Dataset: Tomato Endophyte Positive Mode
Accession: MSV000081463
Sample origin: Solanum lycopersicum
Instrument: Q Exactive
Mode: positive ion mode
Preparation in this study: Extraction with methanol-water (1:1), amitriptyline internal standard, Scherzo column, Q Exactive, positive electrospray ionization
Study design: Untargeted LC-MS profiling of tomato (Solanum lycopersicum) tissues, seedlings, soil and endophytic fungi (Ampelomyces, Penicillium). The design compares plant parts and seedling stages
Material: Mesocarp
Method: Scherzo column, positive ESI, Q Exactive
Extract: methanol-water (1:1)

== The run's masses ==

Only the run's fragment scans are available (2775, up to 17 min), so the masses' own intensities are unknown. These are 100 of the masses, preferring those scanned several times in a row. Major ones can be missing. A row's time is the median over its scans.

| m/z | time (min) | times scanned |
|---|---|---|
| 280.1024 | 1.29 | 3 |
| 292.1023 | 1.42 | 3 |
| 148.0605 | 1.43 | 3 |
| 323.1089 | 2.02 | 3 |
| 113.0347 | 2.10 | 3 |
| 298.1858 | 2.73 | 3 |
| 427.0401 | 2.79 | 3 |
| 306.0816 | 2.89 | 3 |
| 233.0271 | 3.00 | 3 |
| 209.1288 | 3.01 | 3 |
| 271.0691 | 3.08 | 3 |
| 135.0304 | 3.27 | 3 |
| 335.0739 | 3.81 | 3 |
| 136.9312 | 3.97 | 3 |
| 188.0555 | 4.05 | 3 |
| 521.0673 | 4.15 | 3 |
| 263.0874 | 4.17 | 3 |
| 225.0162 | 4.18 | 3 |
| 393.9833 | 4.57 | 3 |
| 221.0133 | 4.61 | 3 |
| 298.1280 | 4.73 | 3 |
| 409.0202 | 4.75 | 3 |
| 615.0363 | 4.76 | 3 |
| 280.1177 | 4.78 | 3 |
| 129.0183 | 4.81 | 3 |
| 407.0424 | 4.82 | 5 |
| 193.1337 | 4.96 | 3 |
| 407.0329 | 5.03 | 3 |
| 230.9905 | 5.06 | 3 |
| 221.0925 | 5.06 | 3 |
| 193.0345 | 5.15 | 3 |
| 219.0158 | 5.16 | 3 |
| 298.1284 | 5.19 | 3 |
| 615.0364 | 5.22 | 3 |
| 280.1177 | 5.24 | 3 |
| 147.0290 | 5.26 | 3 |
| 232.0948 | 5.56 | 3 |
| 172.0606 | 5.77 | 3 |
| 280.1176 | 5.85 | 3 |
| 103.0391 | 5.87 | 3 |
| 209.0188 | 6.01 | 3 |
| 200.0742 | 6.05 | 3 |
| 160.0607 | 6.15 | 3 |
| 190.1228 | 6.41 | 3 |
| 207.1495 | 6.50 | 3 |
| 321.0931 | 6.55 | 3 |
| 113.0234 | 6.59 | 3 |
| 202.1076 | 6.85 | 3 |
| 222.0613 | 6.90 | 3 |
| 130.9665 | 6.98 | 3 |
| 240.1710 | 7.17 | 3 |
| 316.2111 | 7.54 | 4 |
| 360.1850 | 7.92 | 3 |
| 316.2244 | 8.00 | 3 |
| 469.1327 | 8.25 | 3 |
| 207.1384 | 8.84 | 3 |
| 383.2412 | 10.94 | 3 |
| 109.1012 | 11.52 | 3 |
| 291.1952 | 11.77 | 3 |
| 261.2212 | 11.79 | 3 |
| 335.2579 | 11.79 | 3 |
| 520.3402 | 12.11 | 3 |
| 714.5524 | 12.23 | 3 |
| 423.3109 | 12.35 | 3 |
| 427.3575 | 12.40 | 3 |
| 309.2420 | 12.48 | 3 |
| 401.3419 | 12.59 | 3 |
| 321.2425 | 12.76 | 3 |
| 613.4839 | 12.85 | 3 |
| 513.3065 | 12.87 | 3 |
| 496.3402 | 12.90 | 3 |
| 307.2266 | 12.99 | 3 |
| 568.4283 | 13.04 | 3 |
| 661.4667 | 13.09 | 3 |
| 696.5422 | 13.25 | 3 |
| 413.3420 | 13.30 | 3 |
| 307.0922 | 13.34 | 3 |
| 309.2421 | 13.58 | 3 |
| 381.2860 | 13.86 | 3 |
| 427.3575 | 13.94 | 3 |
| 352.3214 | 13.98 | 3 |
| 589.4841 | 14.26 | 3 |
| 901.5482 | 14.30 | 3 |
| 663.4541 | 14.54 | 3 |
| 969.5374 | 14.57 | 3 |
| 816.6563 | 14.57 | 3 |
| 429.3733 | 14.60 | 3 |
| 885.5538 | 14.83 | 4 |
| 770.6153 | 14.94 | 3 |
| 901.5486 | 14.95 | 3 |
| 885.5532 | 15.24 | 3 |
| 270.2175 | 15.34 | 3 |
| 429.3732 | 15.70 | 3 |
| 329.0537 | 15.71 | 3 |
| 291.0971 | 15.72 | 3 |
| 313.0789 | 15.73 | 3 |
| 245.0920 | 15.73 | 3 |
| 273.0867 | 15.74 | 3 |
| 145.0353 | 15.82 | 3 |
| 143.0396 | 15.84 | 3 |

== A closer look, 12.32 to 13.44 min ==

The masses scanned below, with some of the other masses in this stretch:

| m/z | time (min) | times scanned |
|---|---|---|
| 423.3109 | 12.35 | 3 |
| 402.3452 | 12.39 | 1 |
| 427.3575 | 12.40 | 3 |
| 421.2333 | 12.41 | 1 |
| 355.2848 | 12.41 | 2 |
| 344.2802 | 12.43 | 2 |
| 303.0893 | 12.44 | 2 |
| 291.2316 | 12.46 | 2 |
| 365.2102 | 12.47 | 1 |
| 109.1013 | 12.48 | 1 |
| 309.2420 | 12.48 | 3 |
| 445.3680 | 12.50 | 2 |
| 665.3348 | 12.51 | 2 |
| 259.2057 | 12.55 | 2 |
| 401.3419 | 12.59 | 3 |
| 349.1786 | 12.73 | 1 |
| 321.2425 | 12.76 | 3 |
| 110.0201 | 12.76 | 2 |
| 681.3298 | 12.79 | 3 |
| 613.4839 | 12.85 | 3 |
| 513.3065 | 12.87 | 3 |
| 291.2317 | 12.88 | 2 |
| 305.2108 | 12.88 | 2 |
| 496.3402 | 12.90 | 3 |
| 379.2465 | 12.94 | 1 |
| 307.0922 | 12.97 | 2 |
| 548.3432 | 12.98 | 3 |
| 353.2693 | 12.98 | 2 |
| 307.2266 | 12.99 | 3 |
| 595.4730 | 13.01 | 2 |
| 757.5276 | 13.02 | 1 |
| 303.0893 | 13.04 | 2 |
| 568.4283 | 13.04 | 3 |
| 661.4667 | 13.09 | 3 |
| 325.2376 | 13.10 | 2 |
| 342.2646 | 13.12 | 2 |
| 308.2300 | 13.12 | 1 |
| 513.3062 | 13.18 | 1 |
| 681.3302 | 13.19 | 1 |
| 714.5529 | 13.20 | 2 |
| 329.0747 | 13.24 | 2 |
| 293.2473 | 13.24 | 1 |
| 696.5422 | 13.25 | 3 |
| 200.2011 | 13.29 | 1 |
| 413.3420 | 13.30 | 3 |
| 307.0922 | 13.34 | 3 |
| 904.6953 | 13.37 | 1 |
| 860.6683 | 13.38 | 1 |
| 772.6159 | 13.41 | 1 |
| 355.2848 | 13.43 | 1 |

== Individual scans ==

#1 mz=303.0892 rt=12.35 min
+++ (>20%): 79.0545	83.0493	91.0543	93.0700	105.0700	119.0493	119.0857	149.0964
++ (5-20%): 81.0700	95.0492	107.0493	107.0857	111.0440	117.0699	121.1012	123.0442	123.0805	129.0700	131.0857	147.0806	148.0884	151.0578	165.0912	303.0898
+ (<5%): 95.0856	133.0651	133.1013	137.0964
Low-mass fragments fit 149.0964 C10H13O+, 119.0857 C9H11+, 105.0700 C8H9+, 91.0543 C7H7+, 83.0493 C5H7O+. Ranked ion formulas (unconfirmed): C13H19O6S+, score 0.80; C16H16ClN2O2+, score 0.18. The first would be C13H18O6S as [M+H]+.

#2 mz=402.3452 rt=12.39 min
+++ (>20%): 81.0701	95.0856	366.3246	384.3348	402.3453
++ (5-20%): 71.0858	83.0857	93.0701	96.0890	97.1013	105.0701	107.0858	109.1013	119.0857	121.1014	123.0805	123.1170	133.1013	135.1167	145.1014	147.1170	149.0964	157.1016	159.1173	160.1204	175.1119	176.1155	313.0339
Mass differences fit H2O to 384.3348, 2 H2O to 366.3246. Likely formula C27H44O2 ([M+H]+, ion C27H45O2+). The selected precursor is its M+1 isotope peak.

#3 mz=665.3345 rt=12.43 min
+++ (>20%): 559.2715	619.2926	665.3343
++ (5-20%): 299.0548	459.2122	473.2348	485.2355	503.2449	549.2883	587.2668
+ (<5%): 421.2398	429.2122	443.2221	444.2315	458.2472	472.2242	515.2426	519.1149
Mass differences fit C2H6O to 619.2926. Peaks explained: 619.2926 C37H39N4O5+, 587.2668 C36H35N4O4+, 559.2715 C35H35N4O3+, 549.2883 C34H37N4O3+. Likely formula C39H44N4O6 ([M+H]+, ion C39H45N4O6+). Likely class: Tetrapyrroles and derivatives.

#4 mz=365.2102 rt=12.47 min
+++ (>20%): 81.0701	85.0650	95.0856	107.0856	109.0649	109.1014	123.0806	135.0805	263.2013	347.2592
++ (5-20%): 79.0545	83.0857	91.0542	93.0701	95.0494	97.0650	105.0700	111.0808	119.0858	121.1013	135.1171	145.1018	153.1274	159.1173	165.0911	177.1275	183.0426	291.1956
Low-mass fragments fit 123.0806 C8H11O+, 109.0649 C7H9O+, 107.0856 C8H11+, 95.0856 C7H11+, 85.0650 C5H9O+.

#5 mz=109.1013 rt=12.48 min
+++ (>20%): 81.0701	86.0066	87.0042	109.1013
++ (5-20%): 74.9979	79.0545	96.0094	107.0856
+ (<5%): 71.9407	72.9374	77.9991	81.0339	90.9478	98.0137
Mass differences fit C2H4 to 81.0701. Fragment formulas: 81.0701 C6H9+, 79.0545 C6H7+. Ion formula C8H13+; adduct and structure open.

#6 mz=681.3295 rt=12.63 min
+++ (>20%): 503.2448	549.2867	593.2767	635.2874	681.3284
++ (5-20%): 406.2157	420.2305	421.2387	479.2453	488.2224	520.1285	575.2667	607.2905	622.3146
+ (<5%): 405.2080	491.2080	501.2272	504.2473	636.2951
Mass differences fit C2H6O to 635.2874, C5H8O4 to 549.2867. Ranked ion formulas (unconfirmed): C38H49O11+, score 0.27.

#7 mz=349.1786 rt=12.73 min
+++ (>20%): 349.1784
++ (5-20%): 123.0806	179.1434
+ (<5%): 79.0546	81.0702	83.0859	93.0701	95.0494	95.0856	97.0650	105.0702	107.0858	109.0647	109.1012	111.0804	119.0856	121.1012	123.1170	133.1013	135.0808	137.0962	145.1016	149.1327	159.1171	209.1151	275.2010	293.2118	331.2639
Low-mass fragments fit 123.0806 C8H11O+, 119.0856 C9H11+, 109.1012 C8H13+, 107.0858 C8H11+, 95.0856 C7H11+. Ranked ion formulas (unconfirmed): C23H25O3+, score 0.28; C16H30O6P+, score 0.20. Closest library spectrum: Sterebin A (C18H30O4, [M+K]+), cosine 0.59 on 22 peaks; too weak to name it.

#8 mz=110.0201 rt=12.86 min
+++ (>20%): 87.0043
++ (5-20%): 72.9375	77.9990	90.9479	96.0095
Reads as inorganic or metal-containing ion.

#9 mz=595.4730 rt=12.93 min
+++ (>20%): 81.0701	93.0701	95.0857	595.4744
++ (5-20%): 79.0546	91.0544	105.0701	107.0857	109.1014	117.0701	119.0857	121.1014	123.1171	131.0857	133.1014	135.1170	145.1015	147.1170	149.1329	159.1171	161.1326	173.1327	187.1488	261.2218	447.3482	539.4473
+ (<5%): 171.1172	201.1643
Fragments: 121.1014 C9H13+, 107.0857 C8H11+, 95.0857 C7H11+, 93.0701 C7H9+, 81.0701 C6H9+, 79.0546 C6H7+. Ion formula probably C39H63O4+.

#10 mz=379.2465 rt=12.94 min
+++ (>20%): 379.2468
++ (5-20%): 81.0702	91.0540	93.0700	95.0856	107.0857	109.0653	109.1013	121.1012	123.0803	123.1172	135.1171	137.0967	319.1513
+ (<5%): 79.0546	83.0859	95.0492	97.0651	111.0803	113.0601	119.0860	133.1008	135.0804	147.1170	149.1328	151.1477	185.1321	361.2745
Assigned ions: 109.1013 C8H13+, 95.0856 C7H11+, 81.0702 C6H9+. Likely formula C20H36O5 ([M+Na]+, ion C20H36NaO5+).

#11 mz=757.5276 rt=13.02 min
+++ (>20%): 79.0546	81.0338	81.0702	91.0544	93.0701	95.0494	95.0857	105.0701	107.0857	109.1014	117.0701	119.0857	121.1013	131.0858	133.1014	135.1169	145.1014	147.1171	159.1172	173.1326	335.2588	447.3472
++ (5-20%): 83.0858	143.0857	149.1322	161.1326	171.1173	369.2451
Low-mass fragments fit 107.0857 C8H11+, 95.0857 C7H11+, 93.0701 C7H9+, 81.0702 C6H9+, 79.0546 C6H7+. Ranked ion formulas (unconfirmed): C45H73O9+, score 0.23.

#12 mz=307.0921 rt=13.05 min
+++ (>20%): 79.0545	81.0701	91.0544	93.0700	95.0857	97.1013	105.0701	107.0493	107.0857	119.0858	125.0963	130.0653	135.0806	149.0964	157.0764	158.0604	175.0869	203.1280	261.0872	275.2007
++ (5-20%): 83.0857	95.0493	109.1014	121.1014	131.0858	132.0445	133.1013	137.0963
Mass differences fit CH2O2 to 261.0872. Likely formula C14H14N2O6 ([M+H]+, ion C14H15N2O6+). This scan alone may not settle the call.

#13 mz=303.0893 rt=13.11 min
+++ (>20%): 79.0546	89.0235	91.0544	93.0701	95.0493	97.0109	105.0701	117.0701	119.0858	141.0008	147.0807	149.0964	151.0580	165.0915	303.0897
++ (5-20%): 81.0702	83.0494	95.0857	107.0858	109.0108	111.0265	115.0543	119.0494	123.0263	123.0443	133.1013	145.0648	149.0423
Mass differences fit C6H12O6 to 123.0263. Ranked ion formulas (unconfirmed): C13H19O6S+, score 0.76. The first would be C13H18O6S as [M+H]+. Under C13H19O6S+: fragments: 119.0858 C9H11+, 91.0544 C7H7+.

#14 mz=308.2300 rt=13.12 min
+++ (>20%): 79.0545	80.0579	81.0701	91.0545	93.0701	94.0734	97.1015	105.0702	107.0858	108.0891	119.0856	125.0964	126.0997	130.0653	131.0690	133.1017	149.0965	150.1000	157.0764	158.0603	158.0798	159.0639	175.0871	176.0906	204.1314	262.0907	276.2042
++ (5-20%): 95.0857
Mass differences fit CH4O to 276.2042. Ion formula C19H31O3+; adduct and structure open. The selected precursor is its M+1 isotope peak.

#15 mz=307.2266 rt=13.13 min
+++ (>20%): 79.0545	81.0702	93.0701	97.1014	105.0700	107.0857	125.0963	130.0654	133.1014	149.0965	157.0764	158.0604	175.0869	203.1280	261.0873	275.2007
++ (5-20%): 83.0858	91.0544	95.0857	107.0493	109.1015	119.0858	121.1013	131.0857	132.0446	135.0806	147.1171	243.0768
Mass differences fit CH4O to 275.2007. Assigned ions: 275.2007 C18H27O2+, 125.0963 C8H13O+, 107.0857 C8H11+, 79.0545 C6H7+. Ion formula C19H31O3+; adduct and structure open.

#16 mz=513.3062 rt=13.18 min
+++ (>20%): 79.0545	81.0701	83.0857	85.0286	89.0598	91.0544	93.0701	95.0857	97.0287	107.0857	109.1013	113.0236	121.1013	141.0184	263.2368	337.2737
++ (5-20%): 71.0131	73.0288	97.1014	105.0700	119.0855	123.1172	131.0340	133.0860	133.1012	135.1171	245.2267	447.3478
Mass differences fit C6H8O6 to 337.2737. Fragment formulas: 95.0857 C7H11+, 81.0701 C6H9+. Tentatively CCCCCCCCC=CCCCCCCCC(=O)OCC(O)COC(=O)CC(O)(CC(=O)O)C(=O)O or a related isomer (C27H46O10, [M+H-H2O]+). Likely class: Fatty Acyls.

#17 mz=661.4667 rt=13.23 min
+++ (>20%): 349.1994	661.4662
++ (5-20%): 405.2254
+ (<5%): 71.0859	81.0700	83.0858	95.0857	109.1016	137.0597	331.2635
Assigned ions: 405.2254 C21H34NaO6+, 349.1994 C18H30NaO5+, 137.0597 C8H9O2+, 109.1016 C8H13+, 95.0857 C7H11+, 81.0700 C6H9+. Likely formula C37H66O8 ([M+Na]+, ion C37H66NaO8+). Likely class: Fatty Acyls.
Structure candidates for C37H66O8 [M+Na]+, most likely first: CCCCCC(O)C=CC1C(O)CC(O)C1CC=CCC(=O)OCC(O)COC(=O)CCCCCCCCCCCCC(C)C 16%; CCCCCCCCCCCCCCCC(=O)OCC(O)COC(=O)CC=CCC1C(O)CC(O)C1C=CC(O)CCCCC 9%; CCCCCC(O)C=CC1C(O)CC(O)C1CC=CCC(=O)OC(CO)COC(=O)CCCCCCCCCCCCC(C)C 3%; CCCCCCCCCCCCCCCC(=O)OCC(CO)OC(=O)CC=CCC1C(O)CC(O)C1C=CC(O)CCCCC 3%; not listed 69%

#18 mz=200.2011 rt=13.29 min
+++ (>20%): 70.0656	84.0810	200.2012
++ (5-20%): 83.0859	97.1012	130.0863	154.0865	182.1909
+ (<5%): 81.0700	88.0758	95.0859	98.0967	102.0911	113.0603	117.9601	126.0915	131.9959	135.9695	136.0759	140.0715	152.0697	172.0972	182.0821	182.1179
Mass differences fit H2O to 182.1909. Fragment formulas: 97.1012 C7H13+, 84.0810 C5H10N+, 83.0859 C6H11+, 70.0656 C4H8N+. Likely formula C12H25NO ([M+H]+, ion C12H26NO+).

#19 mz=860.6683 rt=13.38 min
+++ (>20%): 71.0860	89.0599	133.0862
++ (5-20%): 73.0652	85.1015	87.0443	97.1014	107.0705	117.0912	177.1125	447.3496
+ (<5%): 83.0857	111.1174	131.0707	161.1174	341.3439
Peaks explained: 133.0862 C6H13O3+, 89.0599 C4H9O2+. Tentatively CCCCCCCCCCCCCCCCCCOCCOCCOCCOCCOCCOCCOCCOCCOCCOCCOCCOCCOCCO or a related isomer (C44H90O14, [M+NH4]+). Likely class: Organooxygen compounds.

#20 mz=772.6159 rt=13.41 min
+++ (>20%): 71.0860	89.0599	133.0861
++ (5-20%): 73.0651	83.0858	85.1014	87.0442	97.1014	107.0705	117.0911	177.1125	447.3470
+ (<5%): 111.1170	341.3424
Tentatively CCCCCCCCCCCCCCCCCCOCCOCCOCCOCCOCCOCCOCCOCCOCCOCCOCCO or a related isomer (C40H82O12, [M+NH4]+).

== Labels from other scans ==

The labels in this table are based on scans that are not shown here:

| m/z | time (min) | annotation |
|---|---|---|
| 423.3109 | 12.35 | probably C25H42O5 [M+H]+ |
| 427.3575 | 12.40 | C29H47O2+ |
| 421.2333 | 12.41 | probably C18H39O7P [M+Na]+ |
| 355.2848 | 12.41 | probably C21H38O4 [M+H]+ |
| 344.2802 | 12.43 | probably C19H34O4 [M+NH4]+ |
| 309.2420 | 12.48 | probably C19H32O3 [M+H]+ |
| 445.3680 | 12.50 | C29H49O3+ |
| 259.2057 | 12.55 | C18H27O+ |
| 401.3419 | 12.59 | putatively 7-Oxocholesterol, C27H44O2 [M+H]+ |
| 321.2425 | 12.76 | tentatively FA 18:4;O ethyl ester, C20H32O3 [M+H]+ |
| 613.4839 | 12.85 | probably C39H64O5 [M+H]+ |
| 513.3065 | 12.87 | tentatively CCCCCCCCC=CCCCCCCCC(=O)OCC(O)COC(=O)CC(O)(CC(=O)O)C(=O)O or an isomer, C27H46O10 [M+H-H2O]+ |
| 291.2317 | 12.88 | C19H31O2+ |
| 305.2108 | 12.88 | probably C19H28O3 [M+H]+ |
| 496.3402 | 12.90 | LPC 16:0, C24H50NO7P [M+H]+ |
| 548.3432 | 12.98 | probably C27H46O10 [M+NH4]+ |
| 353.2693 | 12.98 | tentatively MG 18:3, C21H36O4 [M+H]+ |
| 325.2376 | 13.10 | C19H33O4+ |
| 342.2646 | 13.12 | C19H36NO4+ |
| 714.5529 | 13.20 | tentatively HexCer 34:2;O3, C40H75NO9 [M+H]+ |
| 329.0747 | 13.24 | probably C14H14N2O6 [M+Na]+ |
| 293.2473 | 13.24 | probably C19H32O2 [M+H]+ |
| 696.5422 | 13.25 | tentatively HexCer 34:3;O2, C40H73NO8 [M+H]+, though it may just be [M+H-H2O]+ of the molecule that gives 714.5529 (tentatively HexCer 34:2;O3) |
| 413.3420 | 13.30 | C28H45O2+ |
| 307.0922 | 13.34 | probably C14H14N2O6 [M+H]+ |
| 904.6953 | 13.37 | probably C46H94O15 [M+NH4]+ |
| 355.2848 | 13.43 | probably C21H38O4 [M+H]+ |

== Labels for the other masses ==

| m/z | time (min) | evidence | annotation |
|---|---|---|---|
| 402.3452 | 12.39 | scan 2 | perhaps an isotope peak of C27H45O2+ |
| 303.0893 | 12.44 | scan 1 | unknown |
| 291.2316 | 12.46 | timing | probably [M+H-H2O]+ of the molecule that gives 309.2420 (C19H32O3) |
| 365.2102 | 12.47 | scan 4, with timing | probably [M+K]+ of the molecule that gives 344.2802 (C19H34O4) |
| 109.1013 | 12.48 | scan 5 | probably C8H13+ |
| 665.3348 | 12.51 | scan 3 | probably C39H44N4O6 [M+H]+ |
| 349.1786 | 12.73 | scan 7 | unknown |
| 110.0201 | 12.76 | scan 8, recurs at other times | probably an inorganic or metal-containing ion (perhaps background, or a peak's tail) |
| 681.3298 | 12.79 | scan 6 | unknown |
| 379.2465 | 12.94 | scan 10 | probably C20H36O5 [M+Na]+ |
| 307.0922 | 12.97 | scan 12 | probably C14H14N2O6 [M+H]+ |
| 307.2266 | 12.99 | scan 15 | C19H31O3+ |
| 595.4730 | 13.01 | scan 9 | tentatively C39H63O4+ |
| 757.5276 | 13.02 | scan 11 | unknown |
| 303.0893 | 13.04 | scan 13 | unknown |
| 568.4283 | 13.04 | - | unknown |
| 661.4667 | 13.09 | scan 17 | probably C37H66O8 [M+Na]+ |
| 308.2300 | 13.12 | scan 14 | perhaps an isotope peak of C19H31O3+ |
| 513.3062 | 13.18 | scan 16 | tentatively CCCCCCCCC=CCCCCCCCC(=O)OCC(O)COC(=O)CC(O)(CC(=O)O)C(=O)O or an isomer, C27H46O10 [M+H-H2O]+ |
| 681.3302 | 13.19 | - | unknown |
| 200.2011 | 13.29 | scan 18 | probably C12H25NO [M+H]+ |
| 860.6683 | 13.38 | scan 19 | tentatively CCCCCCCCCCCCCCCCCCOCCOCCOCCOCCOCCOCCOCCOCCOCCOCCOCCOCCOCCO or an isomer, C44H90O14 [M+NH4]+, usually a lab contaminant |
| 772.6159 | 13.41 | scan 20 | tentatively CCCCCCCCCCCCCCCCCCOCCOCCOCCOCCOCCOCCOCCOCCOCCOCCOCCO or an isomer, C40H82O12 [M+NH4]+, usually a lab contaminant |

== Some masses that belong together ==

- At 12.43 min, 2 masses probably come from one molecule, C19H34O4: 344.2802 [M+NH4]+ and 365.2102 [M+K]+.
- At 12.48 min, 2 masses probably come from one molecule, C19H32O3: 309.2420 [M+H]+ and 291.2316 [M+H-H2O]+.